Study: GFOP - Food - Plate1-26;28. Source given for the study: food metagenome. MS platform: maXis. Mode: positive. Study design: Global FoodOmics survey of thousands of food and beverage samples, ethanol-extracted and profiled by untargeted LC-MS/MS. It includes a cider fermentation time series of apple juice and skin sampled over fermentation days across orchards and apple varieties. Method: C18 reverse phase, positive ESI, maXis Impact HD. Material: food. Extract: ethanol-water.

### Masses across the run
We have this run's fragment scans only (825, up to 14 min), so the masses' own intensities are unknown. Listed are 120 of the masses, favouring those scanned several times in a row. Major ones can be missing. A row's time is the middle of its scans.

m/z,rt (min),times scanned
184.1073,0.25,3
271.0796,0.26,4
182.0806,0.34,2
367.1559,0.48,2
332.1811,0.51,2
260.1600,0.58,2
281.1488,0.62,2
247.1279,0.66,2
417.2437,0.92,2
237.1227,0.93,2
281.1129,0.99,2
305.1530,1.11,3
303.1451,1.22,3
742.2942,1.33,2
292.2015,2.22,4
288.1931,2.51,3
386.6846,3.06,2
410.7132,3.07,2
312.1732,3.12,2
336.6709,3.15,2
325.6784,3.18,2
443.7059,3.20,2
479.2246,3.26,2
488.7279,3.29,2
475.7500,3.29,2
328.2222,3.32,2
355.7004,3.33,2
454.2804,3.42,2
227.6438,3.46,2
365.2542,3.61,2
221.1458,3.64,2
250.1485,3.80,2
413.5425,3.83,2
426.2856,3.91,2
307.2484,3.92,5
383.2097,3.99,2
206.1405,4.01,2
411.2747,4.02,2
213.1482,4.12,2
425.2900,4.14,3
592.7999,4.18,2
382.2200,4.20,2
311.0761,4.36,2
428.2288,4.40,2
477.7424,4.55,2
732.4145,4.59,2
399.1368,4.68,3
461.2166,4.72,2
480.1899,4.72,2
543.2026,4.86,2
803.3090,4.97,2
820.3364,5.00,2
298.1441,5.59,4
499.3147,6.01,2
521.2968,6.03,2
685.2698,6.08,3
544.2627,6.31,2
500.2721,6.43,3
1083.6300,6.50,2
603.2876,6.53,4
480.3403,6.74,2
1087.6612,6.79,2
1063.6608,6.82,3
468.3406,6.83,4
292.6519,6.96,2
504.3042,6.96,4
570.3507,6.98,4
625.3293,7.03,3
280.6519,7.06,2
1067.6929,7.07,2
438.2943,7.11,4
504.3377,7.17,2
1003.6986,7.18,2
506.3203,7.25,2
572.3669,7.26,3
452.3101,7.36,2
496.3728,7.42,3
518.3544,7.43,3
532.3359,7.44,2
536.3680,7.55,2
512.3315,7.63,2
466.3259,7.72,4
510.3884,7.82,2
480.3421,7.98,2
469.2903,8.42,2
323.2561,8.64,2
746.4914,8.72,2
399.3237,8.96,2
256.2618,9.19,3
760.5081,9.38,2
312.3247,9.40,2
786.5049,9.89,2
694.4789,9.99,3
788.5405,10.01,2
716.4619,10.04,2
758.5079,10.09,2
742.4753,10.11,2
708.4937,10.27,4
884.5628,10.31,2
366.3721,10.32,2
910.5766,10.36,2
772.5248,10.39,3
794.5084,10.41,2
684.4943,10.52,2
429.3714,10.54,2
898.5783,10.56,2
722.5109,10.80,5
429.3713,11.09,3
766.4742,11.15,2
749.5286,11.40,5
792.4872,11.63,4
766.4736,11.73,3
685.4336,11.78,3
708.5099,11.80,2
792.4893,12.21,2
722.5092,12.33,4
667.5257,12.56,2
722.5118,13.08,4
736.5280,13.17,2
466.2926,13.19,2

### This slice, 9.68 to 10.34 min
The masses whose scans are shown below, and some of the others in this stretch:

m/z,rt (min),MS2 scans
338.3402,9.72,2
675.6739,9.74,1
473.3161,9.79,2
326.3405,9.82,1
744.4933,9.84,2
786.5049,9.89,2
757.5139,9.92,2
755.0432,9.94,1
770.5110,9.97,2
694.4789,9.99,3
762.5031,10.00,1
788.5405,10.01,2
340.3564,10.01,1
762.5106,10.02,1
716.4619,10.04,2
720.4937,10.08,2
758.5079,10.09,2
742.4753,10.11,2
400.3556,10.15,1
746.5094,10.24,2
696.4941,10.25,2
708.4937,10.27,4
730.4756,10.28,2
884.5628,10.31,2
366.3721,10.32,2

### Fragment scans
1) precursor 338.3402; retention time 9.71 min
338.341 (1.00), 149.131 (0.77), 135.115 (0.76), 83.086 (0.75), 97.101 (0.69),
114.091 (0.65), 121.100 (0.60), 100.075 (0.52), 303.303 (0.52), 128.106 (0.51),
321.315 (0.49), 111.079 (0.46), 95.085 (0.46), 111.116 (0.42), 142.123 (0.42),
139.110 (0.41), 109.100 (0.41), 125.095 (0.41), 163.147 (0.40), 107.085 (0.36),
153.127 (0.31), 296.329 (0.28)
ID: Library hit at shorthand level: FA 22:1 amide | C22H43NO | [M+H]+. Double-bond position and branching are not determined. Belongs to fatty acid amide.
Fragment ions:
  m/z 83.086 C6H11+
  m/z 95.085 C7H11+
  m/z 97.101 C7H13+
  m/z 100.075 C5H10NO+
  m/z 107.085 C8H11+
  m/z 109.100 C8H13+
  m/z 111.079 C7H11O+
  m/z 111.116 C8H15+
  m/z 114.091 C6H12NO+
  m/z 121.100 C9H13+
  m/z 125.095 C8H13O+
  m/z 128.106 C7H14NO+
  m/z 135.115 C10H15+
  m/z 139.110 C9H15O+
  m/z 142.123 C8H16NO+
  m/z 149.131 C11H17+
  m/z 153.127 C10H17O+
  m/z 163.147 C12H19+
  m/z 303.303 C22H39+
  m/z 338.341 precursor

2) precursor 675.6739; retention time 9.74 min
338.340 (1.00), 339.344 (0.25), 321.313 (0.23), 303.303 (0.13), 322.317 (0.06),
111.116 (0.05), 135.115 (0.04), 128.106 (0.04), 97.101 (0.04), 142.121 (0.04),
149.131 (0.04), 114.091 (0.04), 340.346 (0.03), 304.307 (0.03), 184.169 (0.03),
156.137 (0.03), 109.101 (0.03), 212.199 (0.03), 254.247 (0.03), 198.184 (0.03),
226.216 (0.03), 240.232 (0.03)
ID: Comes out with scan 1, and the two masses fit one molecule, C22H43NO, as [M+H]+ there and [2M+H]+ here. So this ion is probably C44H87N2O2+.
Fragment ions:
  m/z 111.116 C8H15+
  m/z 128.106 C7H14NO+
  m/z 135.115 C10H15+
  m/z 303.303 C22H39+
  m/z 321.313 C22H41O+
  m/z 338.340 C22H44NO+

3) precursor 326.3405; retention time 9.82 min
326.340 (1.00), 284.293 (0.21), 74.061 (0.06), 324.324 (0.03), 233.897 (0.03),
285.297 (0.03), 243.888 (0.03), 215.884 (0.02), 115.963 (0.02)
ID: Ion formula C21H44NO+; adduct and structure open. (p = 0.98).
Fragment ions:
  m/z 74.061 C3H8NO+
  m/z 284.293 C18H38NO+
  m/z 326.340 precursor

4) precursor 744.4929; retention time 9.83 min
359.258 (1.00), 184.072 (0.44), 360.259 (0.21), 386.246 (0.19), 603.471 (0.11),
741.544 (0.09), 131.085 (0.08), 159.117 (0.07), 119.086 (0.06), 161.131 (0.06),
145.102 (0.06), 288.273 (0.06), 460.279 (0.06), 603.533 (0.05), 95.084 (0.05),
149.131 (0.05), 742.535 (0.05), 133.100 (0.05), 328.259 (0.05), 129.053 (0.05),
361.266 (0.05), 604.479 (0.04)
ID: Best ion formula, uncertain: C43H71NO7P+. (p = 0.86). Likely class: Glycerophospholipids.
Fragment ions:
  m/z 95.084 C7H11+
  m/z 119.086 C9H11+
  m/z 129.053 C6H9O3+
  m/z 131.085 C10H11+
  m/z 133.100 C10H13+
  m/z 149.131 C11H17+
  m/z 161.131 C12H17+
  m/z 184.072 C5H15NO4P+
  m/z 328.259 C22H34NO+
  m/z 386.246 C27H32NO+
  m/z 460.279 C23H43NO6P+
  m/z 603.471 C41H63O3+
  m/z 604.479 C37H67NO3P+

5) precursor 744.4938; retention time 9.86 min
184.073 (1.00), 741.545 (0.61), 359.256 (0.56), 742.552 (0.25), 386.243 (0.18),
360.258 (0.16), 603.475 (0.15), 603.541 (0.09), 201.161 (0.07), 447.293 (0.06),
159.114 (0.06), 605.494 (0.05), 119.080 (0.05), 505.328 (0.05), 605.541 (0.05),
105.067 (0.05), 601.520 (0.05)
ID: Best ion formula, uncertain: C43H71NO7P+. (p = 0.52).
Fragment ions:
  m/z 159.114 C12H15+
  m/z 201.161 C15H21+
  m/z 359.256 C23H35O3+
  m/z 603.475 C41H63O3+

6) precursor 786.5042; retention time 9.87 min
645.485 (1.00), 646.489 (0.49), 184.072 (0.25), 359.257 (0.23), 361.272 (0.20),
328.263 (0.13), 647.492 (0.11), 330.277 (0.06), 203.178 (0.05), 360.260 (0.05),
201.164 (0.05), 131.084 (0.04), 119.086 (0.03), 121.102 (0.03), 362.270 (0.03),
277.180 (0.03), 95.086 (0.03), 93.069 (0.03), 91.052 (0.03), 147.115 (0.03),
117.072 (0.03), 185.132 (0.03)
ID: Ion formula C45H73NO8P+; adduct and structure open. (p = 0.94).
Fragment ions:
  m/z 203.178 C15H23+
  m/z 328.263 C22H34NO+
  m/z 330.277 C22H36NO+
  m/z 361.272 C23H37O3+
  m/z 645.485 C43H65O4+

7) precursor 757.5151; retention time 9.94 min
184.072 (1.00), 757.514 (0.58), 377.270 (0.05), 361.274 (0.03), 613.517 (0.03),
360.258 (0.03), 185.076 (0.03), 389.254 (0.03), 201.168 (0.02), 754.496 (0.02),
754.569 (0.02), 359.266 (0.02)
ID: Best ion formula, uncertain: C41H75NO9P+. The selected precursor is its M+1 isotope peak. (p = 0.68)

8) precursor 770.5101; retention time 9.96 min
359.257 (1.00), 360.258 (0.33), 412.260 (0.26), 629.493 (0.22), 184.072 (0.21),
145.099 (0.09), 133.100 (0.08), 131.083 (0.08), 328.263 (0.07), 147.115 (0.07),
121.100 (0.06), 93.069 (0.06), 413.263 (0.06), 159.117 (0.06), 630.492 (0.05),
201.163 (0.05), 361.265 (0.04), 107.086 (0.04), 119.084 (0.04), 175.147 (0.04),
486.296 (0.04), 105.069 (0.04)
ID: Best ion formula, uncertain: C45H73NO7P+. A better scan would help confirm this. (p = 0.61).
Fragment ions:
  m/z 93.069 C7H9+
  m/z 107.086 C8H11+
  m/z 119.084 C9H11+
  m/z 121.100 C9H13+
  m/z 131.083 C10H11+
  m/z 133.100 C10H13+
  m/z 145.099 C11H13+
  m/z 147.115 C11H15+
  m/z 159.117 C12H15+
  m/z 175.147 C13H19+
  m/z 184.072 C5H15NO4P+
  m/z 201.163 C15H21+
  m/z 328.263 C22H34NO+
  m/z 359.257 C23H35O3+
  m/z 486.296 C25H45NO6P+
  m/z 629.493 C43H65O3+
  m/z 630.492 C39H69NO3P+

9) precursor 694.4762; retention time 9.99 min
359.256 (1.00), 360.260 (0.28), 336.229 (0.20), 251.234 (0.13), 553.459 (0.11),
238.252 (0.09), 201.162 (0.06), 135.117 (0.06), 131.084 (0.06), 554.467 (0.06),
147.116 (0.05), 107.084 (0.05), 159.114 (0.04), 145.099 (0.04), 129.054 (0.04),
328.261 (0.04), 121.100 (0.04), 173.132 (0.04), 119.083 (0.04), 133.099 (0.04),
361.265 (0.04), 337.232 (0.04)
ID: [M+H]+ of PE O-34:6, C39H68NO7P. (p = 0.95).
Fragment ions:
  m/z 107.084 C8H11+
  m/z 129.054 C6H9O3+
  m/z 131.084 C10H11+
  m/z 135.117 C10H15+
  m/z 145.099 C11H13+
  m/z 147.116 C11H15+
  m/z 159.114 C12H15+
  m/z 201.162 C15H21+
  m/z 238.252 C16H32N+
  m/z 251.234 C17H31O+
  m/z 328.261 C22H34NO+
  m/z 359.256 C23H35O3+
  m/z 553.459 C37H61O3+
  m/z 554.467 C33H65NO3P+

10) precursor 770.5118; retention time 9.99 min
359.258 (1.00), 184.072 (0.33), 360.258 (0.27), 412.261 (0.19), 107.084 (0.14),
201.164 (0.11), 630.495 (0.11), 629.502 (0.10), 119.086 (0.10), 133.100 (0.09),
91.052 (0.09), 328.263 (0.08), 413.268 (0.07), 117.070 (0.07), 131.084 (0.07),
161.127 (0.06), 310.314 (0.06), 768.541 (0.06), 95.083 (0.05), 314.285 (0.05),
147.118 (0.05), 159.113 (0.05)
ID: Best ion formula, uncertain: C45H73NO7P+. A better scan would help confirm this. (p = 0.60).
Fragment ions:
  m/z 107.084 C8H11+
  m/z 117.070 C9H9+
  m/z 131.084 C10H11+
  m/z 133.100 C10H13+
  m/z 184.072 C5H15NO4P+
  m/z 201.164 C15H21+
  m/z 328.263 C22H34NO+
  m/z 629.502 C40H70O3P+
  m/z 630.495 C39H69NO3P+

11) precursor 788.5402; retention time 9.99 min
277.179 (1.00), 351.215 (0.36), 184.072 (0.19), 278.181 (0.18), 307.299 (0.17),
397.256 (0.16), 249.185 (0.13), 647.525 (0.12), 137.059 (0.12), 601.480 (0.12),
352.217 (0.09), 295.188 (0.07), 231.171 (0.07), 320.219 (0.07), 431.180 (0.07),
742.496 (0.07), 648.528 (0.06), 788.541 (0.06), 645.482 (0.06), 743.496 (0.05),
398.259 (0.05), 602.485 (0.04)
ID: Best ion formula, uncertain: C42H79NO10P+. (p = 0.54).
Fragment ions:
  m/z 137.059 C8H9O2+
  m/z 231.171 C16H23O+
  m/z 249.185 C16H25O2+
  m/z 277.179 C17H25O3+
  m/z 295.188 C17H27O4+
  m/z 307.299 C21H39O+
  m/z 320.219 C19H30NO3+
  m/z 351.215 C20H31O5+
  m/z 397.256 C22H37O6+
  m/z 601.480 C38H65O5+
  m/z 742.496 C40H73NO9P+
  m/z 788.541 precursor

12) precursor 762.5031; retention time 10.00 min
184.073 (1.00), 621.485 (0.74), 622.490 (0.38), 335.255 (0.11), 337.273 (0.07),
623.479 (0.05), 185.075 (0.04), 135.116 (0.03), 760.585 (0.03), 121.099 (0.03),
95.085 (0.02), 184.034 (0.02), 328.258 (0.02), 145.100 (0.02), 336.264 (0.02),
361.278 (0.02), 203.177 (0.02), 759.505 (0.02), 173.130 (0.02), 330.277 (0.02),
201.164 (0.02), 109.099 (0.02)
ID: Ion formula C43H73NO8P+; adduct and structure open. (p = 0.98). Likely class: Glycerophospholipids.
Fragment ions:
  m/z 335.255 C21H35O3+
  m/z 621.485 C41H65O4+
  m/z 622.490 C37H69NO4P+

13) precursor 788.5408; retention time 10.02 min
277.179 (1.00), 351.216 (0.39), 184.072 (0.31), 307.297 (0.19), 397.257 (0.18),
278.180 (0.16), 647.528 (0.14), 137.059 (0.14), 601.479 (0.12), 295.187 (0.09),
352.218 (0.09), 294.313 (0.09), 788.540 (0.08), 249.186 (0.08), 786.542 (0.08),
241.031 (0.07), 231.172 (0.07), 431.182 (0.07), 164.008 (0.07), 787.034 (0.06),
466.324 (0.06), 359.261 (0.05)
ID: Best ion formula, uncertain: C42H79NO10P+. (p = 0.54).
Fragment ions:
  m/z 137.059 C8H9O2+
  m/z 164.008 C4H7NO4P+
  m/z 231.172 C16H23O+
  m/z 241.031 C10H9O7+
  m/z 277.179 C17H25O3+
  m/z 294.313 C20H40N+
  m/z 295.187 C17H27O4+
  m/z 307.297 C21H39O+
  m/z 397.257 C22H37O6+
  m/z 466.324 C23H49NO6P+
  m/z 601.479 C38H65O5+
  m/z 788.540 precursor

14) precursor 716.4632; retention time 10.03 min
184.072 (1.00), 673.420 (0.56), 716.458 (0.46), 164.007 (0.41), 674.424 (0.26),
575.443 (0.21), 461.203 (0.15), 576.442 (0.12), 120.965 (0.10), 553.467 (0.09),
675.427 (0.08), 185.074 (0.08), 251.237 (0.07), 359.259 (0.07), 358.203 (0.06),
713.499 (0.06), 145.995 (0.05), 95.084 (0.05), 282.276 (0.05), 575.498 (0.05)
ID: Appears at about the same time as scan 9, and together they fit one molecule, C39H68NO7P, as [M+H]+ there and [M+Na]+ here. So this ion is probably C39H68NNaO7P+.
Fragment ions:
  m/z 164.007 C2H8NNaO4P+
  m/z 282.276 C18H36NO+
  m/z 461.203 C23H35NaO6P+
  m/z 553.467 C34H66O3P+
  m/z 576.442 C33H64NNaO3P+
  m/z 673.420 C37H63NaO7P+
  m/z 716.458 precursor

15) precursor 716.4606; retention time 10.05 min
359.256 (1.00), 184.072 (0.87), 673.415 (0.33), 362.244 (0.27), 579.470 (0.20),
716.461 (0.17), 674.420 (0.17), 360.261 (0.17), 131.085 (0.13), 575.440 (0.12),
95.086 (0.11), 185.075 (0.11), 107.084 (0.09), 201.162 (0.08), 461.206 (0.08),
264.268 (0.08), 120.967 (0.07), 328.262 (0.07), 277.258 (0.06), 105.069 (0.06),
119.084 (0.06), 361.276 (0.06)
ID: Elutes with scan 9, and together they fit one molecule, C39H68NO7P, as [M+H]+ there and [M+Na]+ here. That would make the ion C39H68NNaO7P+.
Fragment ions:
  m/z 105.069 C8H9+
  m/z 107.084 C8H11+
  m/z 119.084 C9H11+
  m/z 120.967 C2H2O4P+
  m/z 131.085 C10H11+
  m/z 201.162 C15H21+
  m/z 264.268 C18H34N+
  m/z 328.262 C22H34NO+
  m/z 359.256 C23H35O3+
  m/z 461.206 C23H35NaO6P+
  m/z 579.470 C37H64NaO3+
  m/z 673.415 C37H63NaO7P+
  m/z 716.461 precursor

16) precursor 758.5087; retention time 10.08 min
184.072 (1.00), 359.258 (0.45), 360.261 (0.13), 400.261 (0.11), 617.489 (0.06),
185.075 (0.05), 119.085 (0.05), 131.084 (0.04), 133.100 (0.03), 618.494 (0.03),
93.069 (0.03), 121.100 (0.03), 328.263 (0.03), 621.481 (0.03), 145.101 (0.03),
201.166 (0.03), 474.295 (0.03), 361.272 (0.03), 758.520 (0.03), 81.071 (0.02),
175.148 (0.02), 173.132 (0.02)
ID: Best ion formula, uncertain: C44H73NO7P+. (p = 0.81).
Fragment ions:
  m/z 119.085 C9H11+
  m/z 400.261 C28H34NO+
  m/z 617.489 C42H65O3+

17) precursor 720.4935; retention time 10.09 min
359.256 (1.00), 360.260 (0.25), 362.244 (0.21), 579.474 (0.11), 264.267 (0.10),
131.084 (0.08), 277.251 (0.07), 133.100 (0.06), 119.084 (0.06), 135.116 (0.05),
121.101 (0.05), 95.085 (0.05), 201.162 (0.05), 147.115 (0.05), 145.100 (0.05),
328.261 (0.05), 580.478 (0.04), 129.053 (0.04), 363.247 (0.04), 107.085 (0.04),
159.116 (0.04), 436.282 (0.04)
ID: Likely formula C41H70NO7P ([M+H]+, ion C41H71NO7P+). (p = 0.93). Likely class: Glycerophospholipids.
Fragment ions:
  m/z 95.085 C7H11+
  m/z 107.085 C8H11+
  m/z 119.084 C9H11+
  m/z 121.101 C9H13+
  m/z 129.053 C6H9O3+
  m/z 131.084 C10H11+
  m/z 133.100 C10H13+
  m/z 135.116 C10H15+
  m/z 145.100 C11H13+
  m/z 147.115 C11H15+
  m/z 159.116 C12H15+
  m/z 201.162 C15H21+
  m/z 264.267 C18H34N+
  m/z 277.251 C19H33O+
  m/z 328.261 C22H34NO+
  m/z 359.256 C23H35O3+
  m/z 579.474 C39H63O3+

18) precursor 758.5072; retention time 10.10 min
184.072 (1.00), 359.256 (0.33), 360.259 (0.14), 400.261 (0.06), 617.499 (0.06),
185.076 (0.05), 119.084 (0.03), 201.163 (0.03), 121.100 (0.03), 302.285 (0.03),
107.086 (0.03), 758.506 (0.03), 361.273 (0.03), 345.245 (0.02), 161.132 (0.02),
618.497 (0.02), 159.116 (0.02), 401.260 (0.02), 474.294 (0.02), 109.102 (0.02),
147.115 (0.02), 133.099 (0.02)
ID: Best ion formula, uncertain: C44H73NO7P+. (p = 0.81).
Fragment ions:
  m/z 184.072 C5H15NO4P+
  m/z 359.256 C23H35O3+
  m/z 617.499 C39H70O3P+
  m/z 758.506 precursor

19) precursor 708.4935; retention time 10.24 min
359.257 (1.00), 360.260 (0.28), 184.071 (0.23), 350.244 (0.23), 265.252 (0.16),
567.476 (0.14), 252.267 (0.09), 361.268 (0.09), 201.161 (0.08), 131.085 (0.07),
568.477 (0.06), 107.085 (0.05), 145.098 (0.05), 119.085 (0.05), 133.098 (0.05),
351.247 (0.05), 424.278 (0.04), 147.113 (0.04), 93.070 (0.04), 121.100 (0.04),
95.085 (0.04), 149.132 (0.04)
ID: Ion formula C40H71NO7P+; adduct and structure open. (p = 0.99). Likely class: Glycerophospholipids.
Fragment ions:
  m/z 93.070 C7H9+
  m/z 107.085 C8H11+
  m/z 119.085 C9H11+
  m/z 131.085 C10H11+
  m/z 184.071 C5H15NO4P+
  m/z 201.161 C15H21+
  m/z 252.267 C17H34N+
  m/z 265.252 C18H33O+
  m/z 359.257 C23H35O3+
  m/z 361.268 C23H37O3+
  m/z 424.278 C20H43NO6P+
  m/z 567.476 C38H63O3+

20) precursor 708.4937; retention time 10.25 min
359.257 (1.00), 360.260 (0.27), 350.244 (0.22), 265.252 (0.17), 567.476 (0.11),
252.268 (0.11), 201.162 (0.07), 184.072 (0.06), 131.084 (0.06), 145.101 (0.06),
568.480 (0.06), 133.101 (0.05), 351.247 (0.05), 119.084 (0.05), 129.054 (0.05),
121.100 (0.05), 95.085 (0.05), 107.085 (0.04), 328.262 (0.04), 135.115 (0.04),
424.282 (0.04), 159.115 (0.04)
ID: Ion formula C40H71NO7P+; adduct and structure open. (p = 0.99). Likely class: Glycerophospholipids.
Fragment ions:
  m/z 95.085 C7H11+
  m/z 107.085 C8H11+
  m/z 119.084 C9H11+
  m/z 121.100 C9H13+
  m/z 129.054 C6H9O3+
  m/z 131.084 C10H11+
  m/z 133.101 C10H13+
  m/z 135.115 C10H15+
  m/z 145.101 C11H13+
  m/z 159.115 C12H15+
  m/z 201.162 C15H21+
  m/z 252.268 C17H34N+
  m/z 265.252 C18H33O+
  m/z 328.262 C22H34NO+
  m/z 359.257 C23H35O3+
  m/z 424.282 C20H43NO6P+
  m/z 567.476 C38H63O3+
  m/z 568.480 C34H67NO3P+

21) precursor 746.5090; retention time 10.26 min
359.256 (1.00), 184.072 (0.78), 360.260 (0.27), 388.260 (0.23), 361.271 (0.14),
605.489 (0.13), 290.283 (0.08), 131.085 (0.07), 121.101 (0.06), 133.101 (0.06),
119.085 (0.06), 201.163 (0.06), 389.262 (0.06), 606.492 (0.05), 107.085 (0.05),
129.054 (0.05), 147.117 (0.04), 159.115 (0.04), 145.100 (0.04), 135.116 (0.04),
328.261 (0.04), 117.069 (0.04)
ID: Ion formula C43H73NO7P+; adduct and structure open. (p = 0.99).
Fragment ions:
  m/z 107.085 C8H11+
  m/z 119.085 C9H11+
  m/z 121.101 C9H13+
  m/z 129.054 C6H9O3+
  m/z 131.085 C10H11+
  m/z 133.101 C10H13+
  m/z 145.100 C11H13+
  m/z 147.117 C11H15+
  m/z 159.115 C12H15+
  m/z 184.072 C5H15NO4P+
  m/z 201.163 C15H21+
  m/z 290.283 C20H36N+
  m/z 359.256 C23H35O3+
  m/z 361.271 C23H37O3+
  m/z 605.489 C41H65O3+

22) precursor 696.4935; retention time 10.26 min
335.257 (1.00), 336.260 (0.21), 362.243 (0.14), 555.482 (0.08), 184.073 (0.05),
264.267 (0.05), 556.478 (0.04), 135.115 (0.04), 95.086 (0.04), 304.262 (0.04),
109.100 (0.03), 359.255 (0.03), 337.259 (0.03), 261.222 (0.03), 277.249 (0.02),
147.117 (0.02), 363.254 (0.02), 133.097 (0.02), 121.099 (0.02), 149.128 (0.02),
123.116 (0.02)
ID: Ion formula C39H71NO7P+; adduct and structure open. (p = 0.97).
Fragment ions:
  m/z 135.115 C10H15+
  m/z 264.267 C18H34N+
  m/z 335.257 C21H35O3+
  m/z 555.482 C34H68O3P+
  m/z 556.478 C33H67NO3P+

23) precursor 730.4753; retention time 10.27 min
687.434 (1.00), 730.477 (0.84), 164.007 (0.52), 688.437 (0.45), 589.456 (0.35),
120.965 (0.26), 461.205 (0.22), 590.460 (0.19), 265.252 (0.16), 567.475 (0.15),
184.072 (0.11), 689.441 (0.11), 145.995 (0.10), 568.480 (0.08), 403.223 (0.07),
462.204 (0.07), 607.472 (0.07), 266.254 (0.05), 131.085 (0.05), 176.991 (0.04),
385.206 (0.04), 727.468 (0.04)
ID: Best ion formula, uncertain: C40H70NNaO7P+. (p = 0.89).
Fragment ions:
  m/z 131.085 C10H11+
  m/z 164.007 C2H8NNaO4P+
  m/z 176.991 C3H7NaO5P+
  m/z 265.252 C18H33O+
  m/z 403.223 C20H36O6P+
  m/z 461.205 C23H35NaO6P+
  m/z 567.475 C38H63O3+
  m/z 687.434 C38H65NaO7P+
  m/z 730.477 precursor

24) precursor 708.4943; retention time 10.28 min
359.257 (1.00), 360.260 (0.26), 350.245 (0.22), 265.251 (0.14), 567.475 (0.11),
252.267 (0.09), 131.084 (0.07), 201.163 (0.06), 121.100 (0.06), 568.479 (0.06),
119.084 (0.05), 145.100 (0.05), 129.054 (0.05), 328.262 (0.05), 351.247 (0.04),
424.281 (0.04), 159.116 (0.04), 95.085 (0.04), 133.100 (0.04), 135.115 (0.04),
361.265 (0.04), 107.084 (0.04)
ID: Best ion formula, uncertain: C40H71NO7P+.
Fragment ions:
  m/z 95.085 C7H11+
  m/z 119.084 C9H11+
  m/z 121.100 C9H13+
  m/z 129.054 C6H9O3+
  m/z 131.084 C10H11+
  m/z 145.100 C11H13+
  m/z 159.116 C12H15+
  m/z 201.163 C15H21+
  m/z 252.267 C17H34N+
  m/z 265.251 C18H33O+
  m/z 328.262 C22H34NO+
  m/z 359.257 C23H35O3+
  m/z 424.281 C20H43NO6P+
  m/z 567.475 C38H63O3+
  m/z 568.479 C34H67NO3P+

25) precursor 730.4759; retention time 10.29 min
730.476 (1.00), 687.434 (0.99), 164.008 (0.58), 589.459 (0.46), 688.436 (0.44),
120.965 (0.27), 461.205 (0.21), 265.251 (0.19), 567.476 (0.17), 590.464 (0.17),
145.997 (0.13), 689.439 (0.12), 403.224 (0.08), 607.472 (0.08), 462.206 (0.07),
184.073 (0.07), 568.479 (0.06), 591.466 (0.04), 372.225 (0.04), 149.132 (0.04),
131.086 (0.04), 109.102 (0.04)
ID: Best ion formula, uncertain: C40H70NNaO7P+. (p = 0.89). Likely class: Glycerophospholipids.
Fragment ions:
  m/z 145.997 C2H6NNaO3P+
  m/z 265.251 C18H33O+
  m/z 461.205 C23H35NaO6P+
  m/z 567.476 C38H63O3+
  m/z 687.434 C38H65NaO7P+
  m/z 730.476 precursor

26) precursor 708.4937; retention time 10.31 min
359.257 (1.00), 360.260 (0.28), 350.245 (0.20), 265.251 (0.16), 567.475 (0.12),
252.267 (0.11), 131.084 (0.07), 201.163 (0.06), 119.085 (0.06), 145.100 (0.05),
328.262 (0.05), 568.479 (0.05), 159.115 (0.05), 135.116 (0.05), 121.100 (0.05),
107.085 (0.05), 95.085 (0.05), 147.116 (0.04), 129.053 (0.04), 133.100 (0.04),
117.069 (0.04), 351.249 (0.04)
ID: Best ion formula, uncertain: C40H71NO7P+.
Fragment ions:
  m/z 95.085 C7H11+
  m/z 107.085 C8H11+
  m/z 119.085 C9H11+
  m/z 121.100 C9H13+
  m/z 129.053 C6H9O3+
  m/z 131.084 C10H11+
  m/z 133.100 C10H13+
  m/z 135.116 C10H15+
  m/z 145.100 C11H13+
  m/z 147.116 C11H15+
  m/z 159.115 C12H15+
  m/z 201.163 C15H21+
  m/z 252.267 C17H34N+
  m/z 265.251 C18H33O+
  m/z 328.262 C22H34NO+
  m/z 359.257 C23H35O3+
  m/z 567.475 C38H63O3+

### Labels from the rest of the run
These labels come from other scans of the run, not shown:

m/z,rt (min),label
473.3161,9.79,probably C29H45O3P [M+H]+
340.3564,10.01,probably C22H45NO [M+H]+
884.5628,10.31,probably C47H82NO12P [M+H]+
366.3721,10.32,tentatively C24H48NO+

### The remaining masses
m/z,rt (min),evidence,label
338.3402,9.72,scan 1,"putatively FA 22:1 amide, C22H43NO [M+H]+, usually a lab contaminant"
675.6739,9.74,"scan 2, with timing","probably [2M+H]+ of the molecule that gives 338.3402 (putatively FA 22:1 amide), usually a lab contaminant"
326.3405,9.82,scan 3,C21H44NO+
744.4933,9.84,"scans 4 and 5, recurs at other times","tentatively C43H71NO7P+ (perhaps background, or a peak's tail)"
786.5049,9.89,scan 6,C45H73NO8P+
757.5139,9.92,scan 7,perhaps an isotope peak of C41H75NO9P+
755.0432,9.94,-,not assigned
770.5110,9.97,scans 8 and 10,tentatively C45H73NO7P+
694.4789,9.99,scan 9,"PE O-34:6, C39H68NO7P [M+H]+"
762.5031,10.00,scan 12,C43H73NO8P+
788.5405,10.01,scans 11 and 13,tentatively C42H79NO10P+
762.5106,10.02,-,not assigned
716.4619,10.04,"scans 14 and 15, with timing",probably [M+Na]+ of the molecule that gives 694.4789 (PE O-34:6)
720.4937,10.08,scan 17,probably C41H70NO7P [M+H]+
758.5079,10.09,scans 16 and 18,tentatively C44H73NO7P+
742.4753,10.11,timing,probably [M+Na]+ of the molecule that gives 720.4937 (C41H70NO7P)
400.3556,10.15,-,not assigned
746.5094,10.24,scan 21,C43H73NO7P+
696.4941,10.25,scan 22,C39H71NO7P+
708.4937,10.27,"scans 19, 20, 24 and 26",C40H71NO7P+
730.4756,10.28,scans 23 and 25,tentatively C40H70NNaO7P+

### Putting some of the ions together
- At 9.72 min, 2 masses probably come from one molecule, putatively FA 22:1 amide (C22H43NO), usually a lab contaminant: 338.3402 [M+H]+ and 675.6739 [2M+H]+.
- At 9.99 min, 2 masses probably come from one molecule, PE O-34:6 (C39H68NO7P): 694.4789 [M+H]+ and 716.4619 [M+Na]+.
- At 10.08 min, 2 masses probably come from one molecule, C41H70NO7P: 720.4937 [M+H]+ and 742.4753 [M+Na]+.